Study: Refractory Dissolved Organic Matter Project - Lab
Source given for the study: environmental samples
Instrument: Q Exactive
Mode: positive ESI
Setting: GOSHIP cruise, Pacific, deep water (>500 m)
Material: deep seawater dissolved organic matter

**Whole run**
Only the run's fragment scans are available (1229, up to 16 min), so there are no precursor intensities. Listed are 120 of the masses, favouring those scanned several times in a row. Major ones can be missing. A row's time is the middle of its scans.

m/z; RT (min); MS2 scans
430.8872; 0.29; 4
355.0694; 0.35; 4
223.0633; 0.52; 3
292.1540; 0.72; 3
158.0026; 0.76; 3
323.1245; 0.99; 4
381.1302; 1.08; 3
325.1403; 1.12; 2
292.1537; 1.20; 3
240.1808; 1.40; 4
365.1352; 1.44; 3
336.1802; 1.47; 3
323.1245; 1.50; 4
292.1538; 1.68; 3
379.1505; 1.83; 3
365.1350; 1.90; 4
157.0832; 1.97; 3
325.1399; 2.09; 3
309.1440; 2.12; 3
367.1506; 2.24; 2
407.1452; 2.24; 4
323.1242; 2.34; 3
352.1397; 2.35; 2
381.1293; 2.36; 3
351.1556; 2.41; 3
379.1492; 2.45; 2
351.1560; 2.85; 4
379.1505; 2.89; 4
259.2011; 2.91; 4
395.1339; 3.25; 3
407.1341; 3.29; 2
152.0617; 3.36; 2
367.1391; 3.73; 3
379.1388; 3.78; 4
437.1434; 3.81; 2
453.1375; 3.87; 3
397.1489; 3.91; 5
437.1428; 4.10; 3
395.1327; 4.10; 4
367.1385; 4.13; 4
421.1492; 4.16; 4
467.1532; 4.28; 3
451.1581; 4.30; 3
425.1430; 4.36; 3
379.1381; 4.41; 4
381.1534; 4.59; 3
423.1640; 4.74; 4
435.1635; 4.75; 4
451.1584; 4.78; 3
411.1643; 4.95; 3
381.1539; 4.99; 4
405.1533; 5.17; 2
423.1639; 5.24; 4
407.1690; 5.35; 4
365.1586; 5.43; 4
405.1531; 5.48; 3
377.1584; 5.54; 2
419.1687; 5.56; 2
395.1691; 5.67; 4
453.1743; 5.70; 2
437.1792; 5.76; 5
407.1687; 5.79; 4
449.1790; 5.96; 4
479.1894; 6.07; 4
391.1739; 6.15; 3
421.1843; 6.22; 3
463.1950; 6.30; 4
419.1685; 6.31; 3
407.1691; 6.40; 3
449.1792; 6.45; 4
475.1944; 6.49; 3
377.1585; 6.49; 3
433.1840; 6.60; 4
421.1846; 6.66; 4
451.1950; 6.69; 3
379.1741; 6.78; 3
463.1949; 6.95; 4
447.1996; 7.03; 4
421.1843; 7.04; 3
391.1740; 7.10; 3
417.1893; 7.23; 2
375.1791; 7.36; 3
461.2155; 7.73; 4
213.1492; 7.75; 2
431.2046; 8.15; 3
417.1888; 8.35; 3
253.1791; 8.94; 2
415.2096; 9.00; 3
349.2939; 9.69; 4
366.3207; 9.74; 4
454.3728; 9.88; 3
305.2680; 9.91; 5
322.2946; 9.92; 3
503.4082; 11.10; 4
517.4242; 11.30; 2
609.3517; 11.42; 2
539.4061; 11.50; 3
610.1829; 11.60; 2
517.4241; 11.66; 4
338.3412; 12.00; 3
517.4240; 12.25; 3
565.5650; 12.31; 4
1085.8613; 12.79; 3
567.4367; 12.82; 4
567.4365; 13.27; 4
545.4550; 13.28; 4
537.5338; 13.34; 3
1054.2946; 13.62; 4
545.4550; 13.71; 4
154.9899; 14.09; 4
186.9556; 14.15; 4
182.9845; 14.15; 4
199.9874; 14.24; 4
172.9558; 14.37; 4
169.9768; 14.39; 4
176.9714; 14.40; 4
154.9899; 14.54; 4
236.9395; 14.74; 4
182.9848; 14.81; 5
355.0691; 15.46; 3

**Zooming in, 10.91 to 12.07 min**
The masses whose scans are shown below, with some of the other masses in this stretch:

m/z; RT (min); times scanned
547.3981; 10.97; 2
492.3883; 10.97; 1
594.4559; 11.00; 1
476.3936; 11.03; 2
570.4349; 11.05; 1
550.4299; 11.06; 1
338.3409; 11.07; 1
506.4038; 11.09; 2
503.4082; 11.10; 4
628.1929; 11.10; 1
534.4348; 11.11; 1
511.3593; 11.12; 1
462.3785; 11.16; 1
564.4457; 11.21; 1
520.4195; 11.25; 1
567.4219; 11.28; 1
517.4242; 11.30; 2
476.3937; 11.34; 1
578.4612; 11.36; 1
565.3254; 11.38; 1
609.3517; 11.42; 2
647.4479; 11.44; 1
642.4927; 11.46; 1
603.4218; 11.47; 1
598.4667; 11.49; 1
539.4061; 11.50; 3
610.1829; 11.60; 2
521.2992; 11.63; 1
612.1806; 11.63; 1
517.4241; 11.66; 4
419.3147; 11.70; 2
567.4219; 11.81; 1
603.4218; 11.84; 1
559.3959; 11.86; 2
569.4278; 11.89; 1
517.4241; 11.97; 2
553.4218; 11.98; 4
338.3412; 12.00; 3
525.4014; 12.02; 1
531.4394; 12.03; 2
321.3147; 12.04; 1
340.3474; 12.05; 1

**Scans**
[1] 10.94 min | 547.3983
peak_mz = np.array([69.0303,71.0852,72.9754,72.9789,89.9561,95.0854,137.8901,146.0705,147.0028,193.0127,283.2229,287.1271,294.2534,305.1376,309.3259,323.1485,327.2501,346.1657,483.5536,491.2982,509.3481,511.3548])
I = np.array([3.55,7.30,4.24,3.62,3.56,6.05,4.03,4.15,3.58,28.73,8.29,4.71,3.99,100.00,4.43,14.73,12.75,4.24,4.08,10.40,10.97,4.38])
Likely formula C33H54O6 ([M+H]+, ion C33H55O6+). Confidence 0.93. Likely class: Benzene and substituted derivatives.
Assigned peaks:
  71.0852 C5H11+
  95.0854 C7H11+
  193.0127 C9H5O5+
  287.1271 C17H19O4+
  305.1376 C17H21O5+
Possible structures for C33H54O6 [M+H]+ (probability):
  trioctyl benzene-1,2,4-tricarboxylate, CCCCCCCCOC(=O)c1ccc(C(=O)OCCCCCCCC)c(C(=O)OCCCCCCCC)c1, p=0.18
  Tris(2-ethylhexyl)trimellitate, CCCCC(CC)COC(=O)c1ccc(C(=O)OCC(CC)CCCC)c(C(=O)OCC(CC)CCCC)c1, p=0.12
  tris(6-methylheptyl) benzene-1,2,4-tricarboxylate, CC(C)CCCCCOC(=O)c1ccc(C(=O)OCCCCCC(C)C)c(C(=O)OCCCCCC(C)C)c1, p=0.08
  trioctan-2-yl benzene-1,2,4-tricarboxylate, CCCCCCC(C)OC(=O)c1ccc(C(=O)OC(C)CCCCCC)c(C(=O)OC(C)CCCCCC)c1, p=0.04
  something else, p=0.58

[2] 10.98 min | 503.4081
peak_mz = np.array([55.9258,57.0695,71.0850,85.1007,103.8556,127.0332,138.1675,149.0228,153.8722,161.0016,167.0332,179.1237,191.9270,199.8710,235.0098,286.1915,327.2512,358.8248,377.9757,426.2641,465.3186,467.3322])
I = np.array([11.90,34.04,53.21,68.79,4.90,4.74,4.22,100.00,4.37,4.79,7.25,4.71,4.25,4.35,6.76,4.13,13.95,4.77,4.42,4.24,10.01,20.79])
Composition C32H55O4+; not identified further. Confidence 0.99.
Assigned peaks:
  57.0695 C4H9+
  71.0850 C5H11+
  85.1007 C6H13+
  149.0228 C8H5O3+
  167.0332 C8H7O4+
  327.2512 C19H35O4+ loss of C13H20

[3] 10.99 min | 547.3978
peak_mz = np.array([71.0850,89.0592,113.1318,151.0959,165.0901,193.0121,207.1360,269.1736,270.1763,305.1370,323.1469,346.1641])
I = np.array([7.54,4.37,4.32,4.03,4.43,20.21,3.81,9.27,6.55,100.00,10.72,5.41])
Likely formula C33H54O6 ([M+H]+, ion C33H55O6+). Confidence 0.94.
Assigned peaks:
  71.0850 C5H11+
  113.1318 C8H17+
  151.0959 C6H15O4+
  165.0901 C10H13O2+
  193.0121 C9H5O5+
  269.1736 C15H25O4+
  305.1370 C17H21O5+
  323.1469 C17H23O6+
Possible structures for C33H54O6 [M+H]+ (probability):
  trioctyl benzene-1,2,4-tricarboxylate, CCCCCCCCOC(=O)c1ccc(C(=O)OCCCCCCCC)c(C(=O)OCCCCCCCC)c1, p=0.18
  Tris(2-ethylhexyl)trimellitate, CCCCC(CC)COC(=O)c1ccc(C(=O)OCC(CC)CCCC)c(C(=O)OCC(CC)CCCC)c1, p=0.12
  tris(6-methylheptyl) benzene-1,2,4-tricarboxylate, CC(C)CCCCCOC(=O)c1ccc(C(=O)OCCCCCC(C)C)c(C(=O)OCCCCCC(C)C)c1, p=0.08
  trioctan-2-yl benzene-1,2,4-tricarboxylate, CCCCCCC(C)OC(=O)c1ccc(C(=O)OC(C)CCCCCC)c(C(=O)OC(C)CCCCCC)c1, p=0.04
  something else, p=0.58

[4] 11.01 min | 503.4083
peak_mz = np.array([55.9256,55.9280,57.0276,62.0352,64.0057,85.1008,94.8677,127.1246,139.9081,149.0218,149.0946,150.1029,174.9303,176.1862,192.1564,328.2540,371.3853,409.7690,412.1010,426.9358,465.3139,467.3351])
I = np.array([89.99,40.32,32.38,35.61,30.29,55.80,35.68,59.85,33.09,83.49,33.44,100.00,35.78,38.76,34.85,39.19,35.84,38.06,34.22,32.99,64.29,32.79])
Best ion formula, uncertain: C32H55O4+.

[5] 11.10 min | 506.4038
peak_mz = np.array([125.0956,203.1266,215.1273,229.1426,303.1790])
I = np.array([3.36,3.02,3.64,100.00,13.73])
Likely formula C27H52O7 ([M+NH4]+, ion C27H56NO7+). Confidence 0.96.
Assigned peaks:
  229.1426 C12H21O4+

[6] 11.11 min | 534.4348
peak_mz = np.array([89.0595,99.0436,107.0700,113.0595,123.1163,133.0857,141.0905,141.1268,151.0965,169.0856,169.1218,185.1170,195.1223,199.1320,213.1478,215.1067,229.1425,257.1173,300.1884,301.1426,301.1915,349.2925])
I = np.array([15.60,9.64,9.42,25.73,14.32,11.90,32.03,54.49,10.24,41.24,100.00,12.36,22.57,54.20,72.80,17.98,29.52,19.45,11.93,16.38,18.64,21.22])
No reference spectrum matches. Tentative formulas, best first: C29H60NO7+, score 0.82. If right, neutral C29H56O7, [M+NH4]+. If C29H60NO7+: assigned ions: 349.2925 C19H41O5+, 229.1425 C12H21O4+, 213.1478 C12H21O3+, 199.1320 C11H19O3+, 195.1223 C8H19O5+, 185.1170 C10H17O3+, 169.1218 C10H17O2+, 169.0856 C9H13O3+, 151.0965 C6H15O4+, 141.1268 C9H17O+, 141.0905 C8H13O2+, 123.1163 C9H15+, 113.0595 C6H9O2+, 107.0700 C4H11O3+, 99.0436 C5H7O2+.

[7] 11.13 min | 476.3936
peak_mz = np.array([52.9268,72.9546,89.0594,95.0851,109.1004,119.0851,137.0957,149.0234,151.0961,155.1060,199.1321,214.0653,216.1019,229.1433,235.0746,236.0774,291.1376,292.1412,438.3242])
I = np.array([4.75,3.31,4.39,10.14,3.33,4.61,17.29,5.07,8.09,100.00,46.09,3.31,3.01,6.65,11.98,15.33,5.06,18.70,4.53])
Likely formula C26H50O6 ([M+NH4]+, ion C26H54NO6+). A better scan would help confirm this. Confidence 0.83.
Assigned peaks:
  95.0851 C7H11+
  119.0851 C9H11+
  137.0957 C9H13O+
  151.0961 C6H15O4+
  155.1060 C9H15O2+
  199.1321 C11H19O3+
  229.1433 C12H21O4+

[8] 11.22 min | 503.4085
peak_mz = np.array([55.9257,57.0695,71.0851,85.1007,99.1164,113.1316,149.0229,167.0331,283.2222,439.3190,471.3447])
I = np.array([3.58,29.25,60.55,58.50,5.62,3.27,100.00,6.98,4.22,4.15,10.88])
Composition C32H55O4+; not identified further. Confidence 0.99.
Assigned peaks:
  57.0695 C4H9+
  71.0851 C5H11+
  85.1007 C6H13+
  99.1164 C7H15+
  149.0229 C8H5O3+
  167.0331 C8H7O4+

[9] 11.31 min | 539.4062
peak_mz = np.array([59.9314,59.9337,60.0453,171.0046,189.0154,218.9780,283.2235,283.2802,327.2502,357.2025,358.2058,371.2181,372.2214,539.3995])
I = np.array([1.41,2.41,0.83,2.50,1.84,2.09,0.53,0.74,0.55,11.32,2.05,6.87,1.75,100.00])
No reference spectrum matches. Tentative formulas, best first: C28H60O7P+, score 0.51. If right, neutral C28H59O7P, [M+H]+. If C28H60O7P+: fragments: 371.2181 C16H36O7P+, 357.2025 C15H34O7P+, 189.0154 C3H10O7P+, 171.0046 C3H8O6P+.

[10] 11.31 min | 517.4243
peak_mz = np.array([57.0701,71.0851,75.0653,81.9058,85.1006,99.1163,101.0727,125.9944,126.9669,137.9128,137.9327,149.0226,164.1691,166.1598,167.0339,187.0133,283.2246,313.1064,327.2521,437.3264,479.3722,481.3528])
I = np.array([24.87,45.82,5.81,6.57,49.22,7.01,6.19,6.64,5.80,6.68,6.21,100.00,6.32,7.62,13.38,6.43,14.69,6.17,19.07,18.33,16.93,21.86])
Composition C33H57O4+; not identified further. This ion alone may not settle the call. Confidence 0.97.
Assigned peaks:
  57.0701 C4H9+
  71.0851 C5H11+
  85.1006 C6H13+
  99.1163 C7H15+
  149.0226 C8H5O3+
  167.0339 C8H7O4+
  283.2246 C17H31O3+
  327.2521 C19H35O4+ loss of C14H22

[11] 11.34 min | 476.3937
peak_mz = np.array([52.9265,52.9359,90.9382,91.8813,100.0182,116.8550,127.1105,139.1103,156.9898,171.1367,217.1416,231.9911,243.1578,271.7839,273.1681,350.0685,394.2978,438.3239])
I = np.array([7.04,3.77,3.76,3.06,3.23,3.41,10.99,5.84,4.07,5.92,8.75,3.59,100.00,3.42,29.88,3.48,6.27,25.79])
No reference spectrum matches. Tentative formulas, best first: C26H54NO6+, score 0.09. By mass alone: 171.1367 C10H19O2+.

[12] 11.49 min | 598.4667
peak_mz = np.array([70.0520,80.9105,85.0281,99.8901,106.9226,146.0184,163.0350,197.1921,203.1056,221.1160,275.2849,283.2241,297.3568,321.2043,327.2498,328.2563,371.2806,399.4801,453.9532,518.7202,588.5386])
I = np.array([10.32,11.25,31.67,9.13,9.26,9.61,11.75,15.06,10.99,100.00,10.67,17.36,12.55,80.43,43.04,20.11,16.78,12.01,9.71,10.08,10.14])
Likely formula C34H60O7 ([M+NH4]+, ion C34H64NO7+). A better scan would help confirm this. Confidence 0.70.
Assigned peaks:
  85.0281 C4H5O2+
  203.1056 C13H15O2+
  221.1160 C13H17O3+
  321.2043 C19H29O4+

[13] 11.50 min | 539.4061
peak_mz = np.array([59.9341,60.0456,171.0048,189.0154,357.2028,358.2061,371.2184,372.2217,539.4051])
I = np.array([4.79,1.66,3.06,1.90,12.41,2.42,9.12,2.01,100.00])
Likely formula C33H56O4 ([M+Na]+, ion C33H56NaO4+). Confidence 0.99. Likely class: Benzene and substituted derivatives.
Assigned peaks:
  189.0154 C8H6NaO4+
  357.2028 C20H30NaO4+ loss of C13H26
  371.2184 C21H32NaO4+ loss of C12H24
  539.4051 C33H56NaO4+ (precursor)
Possible structures for C33H56O4 [M+Na]+ (probability):
  1-O-dodecyl 2-O-tridecyl benzene-1,2-dicarboxylate, CCCCCCCCCCCCCOC(=O)c1ccccc1C(=O)OCCCCCCCCCCCC, p=0.07
  CCCCCCCCCC(CC)COC(=O)c1ccccc1C(=O)OCC(CC)CCCCCCCC, p=0.07
  CC(C)CCCCCCCCCCOC(=O)c1ccccc1C(=O)OCCCCCCCCCC(C)C, p=0.03
  something else, p=0.83

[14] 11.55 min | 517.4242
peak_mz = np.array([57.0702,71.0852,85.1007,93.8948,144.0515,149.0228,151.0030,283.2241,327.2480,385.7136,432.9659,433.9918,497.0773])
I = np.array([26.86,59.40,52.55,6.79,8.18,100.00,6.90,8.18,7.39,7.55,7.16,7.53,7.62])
Best ion formula, uncertain: C33H57O4+. Confidence 0.66.
Assigned peaks:
  57.0702 C4H9+
  71.0852 C5H11+
  85.1007 C6H13+
  149.0228 C8H5O3+

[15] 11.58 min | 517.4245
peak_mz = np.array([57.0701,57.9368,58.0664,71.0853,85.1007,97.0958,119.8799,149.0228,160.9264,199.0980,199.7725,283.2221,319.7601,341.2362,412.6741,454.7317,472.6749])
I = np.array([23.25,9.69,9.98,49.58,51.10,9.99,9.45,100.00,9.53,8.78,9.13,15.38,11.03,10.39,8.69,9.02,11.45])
Composition C33H57O4+; not identified further. Confidence 0.96. Likely class: Benzene and substituted derivatives. This ion alone may not settle the call.
Assigned peaks:
  57.0701 C4H9+
  71.0853 C5H11+
  85.1007 C6H13+
  149.0228 C8H5O3+

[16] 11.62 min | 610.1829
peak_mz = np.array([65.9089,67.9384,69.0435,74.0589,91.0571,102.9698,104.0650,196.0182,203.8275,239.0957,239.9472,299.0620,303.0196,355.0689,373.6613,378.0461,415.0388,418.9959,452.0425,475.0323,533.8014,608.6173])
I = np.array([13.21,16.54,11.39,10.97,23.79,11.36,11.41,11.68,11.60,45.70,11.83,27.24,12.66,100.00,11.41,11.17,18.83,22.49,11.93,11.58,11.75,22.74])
Reads as siloxane background ion. A better scan would help confirm this. Confidence 0.93.

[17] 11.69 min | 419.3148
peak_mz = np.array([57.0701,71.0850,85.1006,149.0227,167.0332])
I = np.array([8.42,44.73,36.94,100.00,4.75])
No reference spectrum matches. Tentative formulas, best first: C26H43O4+, score 0.87. If right, neutral C26H42O4, [M+H]+. If C26H43O4+: assigned product ions: 167.0332 C8H7O4+, 149.0227 C8H5O3+, 85.1006 C6H13+, 71.0850 C5H11+, 57.0701 C4H9+.

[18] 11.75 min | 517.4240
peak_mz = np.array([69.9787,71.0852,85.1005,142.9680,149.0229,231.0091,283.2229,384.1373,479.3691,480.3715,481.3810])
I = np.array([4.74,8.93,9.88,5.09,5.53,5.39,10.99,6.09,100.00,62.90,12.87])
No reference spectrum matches. No formula scored well. By mass alone: 85.1005 C6H13+, 71.0852 C5H11+.

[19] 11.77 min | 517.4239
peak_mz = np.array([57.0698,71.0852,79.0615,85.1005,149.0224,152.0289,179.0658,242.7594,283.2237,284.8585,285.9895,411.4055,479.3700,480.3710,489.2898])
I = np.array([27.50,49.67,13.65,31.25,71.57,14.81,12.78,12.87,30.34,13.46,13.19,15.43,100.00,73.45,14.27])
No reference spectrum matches. No formula scored well. By mass alone: 85.1005 C6H13+, 71.0852 C5H11+, 57.0698 C4H9+.

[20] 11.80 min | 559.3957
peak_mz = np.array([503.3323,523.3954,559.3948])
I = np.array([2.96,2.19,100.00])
Likely formula C32H56O6 ([M+Na]+, ion C32H56NaO6+). A better scan would help confirm this. Confidence 0.71.
Assigned peaks:
  503.3323 C28H48NaO6+ loss of C4H8
  559.3948 C32H56NaO6+ (precursor)

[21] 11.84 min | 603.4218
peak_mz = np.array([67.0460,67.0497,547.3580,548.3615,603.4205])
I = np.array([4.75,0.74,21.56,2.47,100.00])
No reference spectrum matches. Tentative formulas, best first: C34H60NaO7+, score 0.11. Mass differences fit C4H8 to 547.3580.

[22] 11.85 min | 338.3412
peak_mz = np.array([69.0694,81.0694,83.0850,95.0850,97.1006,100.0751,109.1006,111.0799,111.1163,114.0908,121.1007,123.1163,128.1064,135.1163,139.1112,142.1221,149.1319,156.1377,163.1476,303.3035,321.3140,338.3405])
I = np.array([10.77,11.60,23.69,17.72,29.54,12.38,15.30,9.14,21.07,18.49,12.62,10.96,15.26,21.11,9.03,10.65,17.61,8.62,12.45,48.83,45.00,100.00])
Likely formula C22H43NO ([M+H]+, ion C22H44NO+). Confidence 1.00.
Assigned peaks:
  69.0694 C5H9+
  81.0694 C6H9+
  83.0850 C6H11+
  95.0850 C7H11+
  97.1006 C7H13+
  100.0751 C5H10NO+
  109.1006 C8H13+
  111.0799 C7H11O+
  111.1163 C8H15+
  114.0908 C6H12NO+
  121.1007 C9H13+
  123.1163 C9H15+
  128.1064 C7H14NO+
  135.1163 C10H15+
  139.1112 C9H15O+ loss of C13H29N
  142.1221 C8H16NO+ loss of C14H28
  149.1319 C11H17+
  156.1377 C9H18NO+ loss of C13H26
  163.1476 C12H19+
  303.3035 C22H39+ loss of H2O + NH3
  321.3140 C22H41O+ loss of NH3
  338.3405 C22H44NO+ (precursor)

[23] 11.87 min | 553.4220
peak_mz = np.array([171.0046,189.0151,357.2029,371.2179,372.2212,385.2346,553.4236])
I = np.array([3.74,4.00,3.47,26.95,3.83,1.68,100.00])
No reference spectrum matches. Tentative formulas, best first: C29H62O7P+, score 0.29.

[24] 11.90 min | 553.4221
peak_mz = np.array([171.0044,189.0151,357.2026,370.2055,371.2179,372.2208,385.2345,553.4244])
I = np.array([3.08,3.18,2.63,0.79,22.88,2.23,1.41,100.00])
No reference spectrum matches. Tentative formulas, best first: C29H62O7P+, score 0.31.

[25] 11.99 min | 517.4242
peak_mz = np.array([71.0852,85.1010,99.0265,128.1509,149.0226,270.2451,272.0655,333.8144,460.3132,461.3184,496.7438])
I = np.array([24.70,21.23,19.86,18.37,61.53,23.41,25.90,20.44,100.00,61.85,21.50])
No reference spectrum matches. No formula scored well. By mass alone: 85.1010 C6H13+, 71.0852 C5H11+.

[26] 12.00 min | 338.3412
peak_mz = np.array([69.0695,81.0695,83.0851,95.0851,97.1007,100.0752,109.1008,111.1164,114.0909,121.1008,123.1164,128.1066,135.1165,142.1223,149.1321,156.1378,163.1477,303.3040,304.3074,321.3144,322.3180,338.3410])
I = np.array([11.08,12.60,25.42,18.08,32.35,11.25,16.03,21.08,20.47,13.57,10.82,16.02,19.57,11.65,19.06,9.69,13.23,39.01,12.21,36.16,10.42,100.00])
Likely formula C22H43NO ([M+H]+, ion C22H44NO+). Confidence 0.98.
Assigned peaks:
  69.0695 C5H9+
  81.0695 C6H9+
  83.0851 C6H11+
  95.0851 C7H11+
  97.1007 C7H13+
  100.0752 C5H10NO+
  109.1008 C8H13+
  111.1164 C8H15+
  114.0909 C6H12NO+
  121.1008 C9H13+
  123.1164 C9H15+
  128.1066 C7H14NO+
  135.1165 C10H15+
  142.1223 C8H16NO+ loss of C14H28
  149.1321 C11H17+
  156.1378 C9H18NO+ loss of C13H26
  163.1477 C12H19+
  303.3040 C22H39+ loss of H2O + NH3
  321.3144 C22H41O+ loss of NH3
  338.3410 C22H44NO+ (precursor)

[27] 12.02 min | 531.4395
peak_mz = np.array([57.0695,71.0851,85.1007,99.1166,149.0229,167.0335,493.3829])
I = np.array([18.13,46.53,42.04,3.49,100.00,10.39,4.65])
Best ion formula, uncertain: C34H59O4+. Confidence 0.81.
Assigned peaks:
  57.0695 C4H9+
  71.0851 C5H11+
  85.1007 C6H13+
  149.0229 C8H5O3+
  167.0335 C8H7O4+

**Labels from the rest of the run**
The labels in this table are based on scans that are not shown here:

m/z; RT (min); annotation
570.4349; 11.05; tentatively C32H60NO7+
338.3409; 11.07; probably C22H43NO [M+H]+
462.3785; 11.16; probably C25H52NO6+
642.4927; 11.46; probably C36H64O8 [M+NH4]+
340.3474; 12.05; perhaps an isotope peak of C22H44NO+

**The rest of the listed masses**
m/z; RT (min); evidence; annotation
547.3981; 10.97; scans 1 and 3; probably C33H54O6 [M+H]+
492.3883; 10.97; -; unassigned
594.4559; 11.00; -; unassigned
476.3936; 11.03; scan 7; probably C26H50O6 [M+NH4]+
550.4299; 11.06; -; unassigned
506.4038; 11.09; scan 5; probably C27H52O7 [M+NH4]+
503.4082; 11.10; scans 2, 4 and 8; C32H55O4+
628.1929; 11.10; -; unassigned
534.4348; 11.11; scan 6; unassigned
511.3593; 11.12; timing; probably [M+Na]+ of the molecule that gives 506.4038 (C27H52O7)
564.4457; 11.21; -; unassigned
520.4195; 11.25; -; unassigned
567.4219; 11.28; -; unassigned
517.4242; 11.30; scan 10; probably C33H57O4+
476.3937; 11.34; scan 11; unassigned
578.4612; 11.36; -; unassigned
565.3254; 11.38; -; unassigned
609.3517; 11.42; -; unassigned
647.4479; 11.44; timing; probably [M+Na]+ of the molecule that gives 642.4927 (C36H64O8)
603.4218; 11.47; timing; probably [M+Na]+ of the molecule that gives 598.4667 (C34H60O7)
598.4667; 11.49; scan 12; probably C34H60O7 [M+NH4]+
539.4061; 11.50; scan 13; probably C33H56O4 [M+Na]+
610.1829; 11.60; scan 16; probably a siloxane background ion
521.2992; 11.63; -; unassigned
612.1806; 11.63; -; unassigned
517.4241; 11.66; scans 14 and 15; tentatively C33H57O4+
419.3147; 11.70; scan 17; unassigned
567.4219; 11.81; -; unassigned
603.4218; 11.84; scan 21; unassigned
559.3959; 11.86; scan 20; probably C32H56O6 [M+Na]+
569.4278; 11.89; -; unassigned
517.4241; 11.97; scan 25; unassigned
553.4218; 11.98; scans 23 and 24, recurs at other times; unassigned (perhaps background, or a peak's tail)
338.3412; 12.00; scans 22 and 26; probably C22H43NO [M+H]+
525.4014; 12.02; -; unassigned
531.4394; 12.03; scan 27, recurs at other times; tentatively C34H59O4+ (perhaps background, or a peak's tail)
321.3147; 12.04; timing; probably [M+H-NH3]+ of the molecule that gives 338.3412 (C22H43NO)

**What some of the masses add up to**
- At 11.09 min, 2 masses probably come from one molecule, C27H52O7: 506.4038 [M+NH4]+ and 511.3593 [M+Na]+.
- At 11.46 min, 2 masses probably come from one molecule, C36H64O8: 642.4927 [M+NH4]+ and 647.4479 [M+Na]+.
- At 11.49 min, 2 masses probably come from one molecule, C34H60O7: 598.4667 [M+NH4]+ and 603.4218 [M+Na]+.
- At 12.00 min, 2 masses probably come from one molecule, C22H43NO: 338.3412 [M+H]+ and 321.3147 [M+H-NH3]+.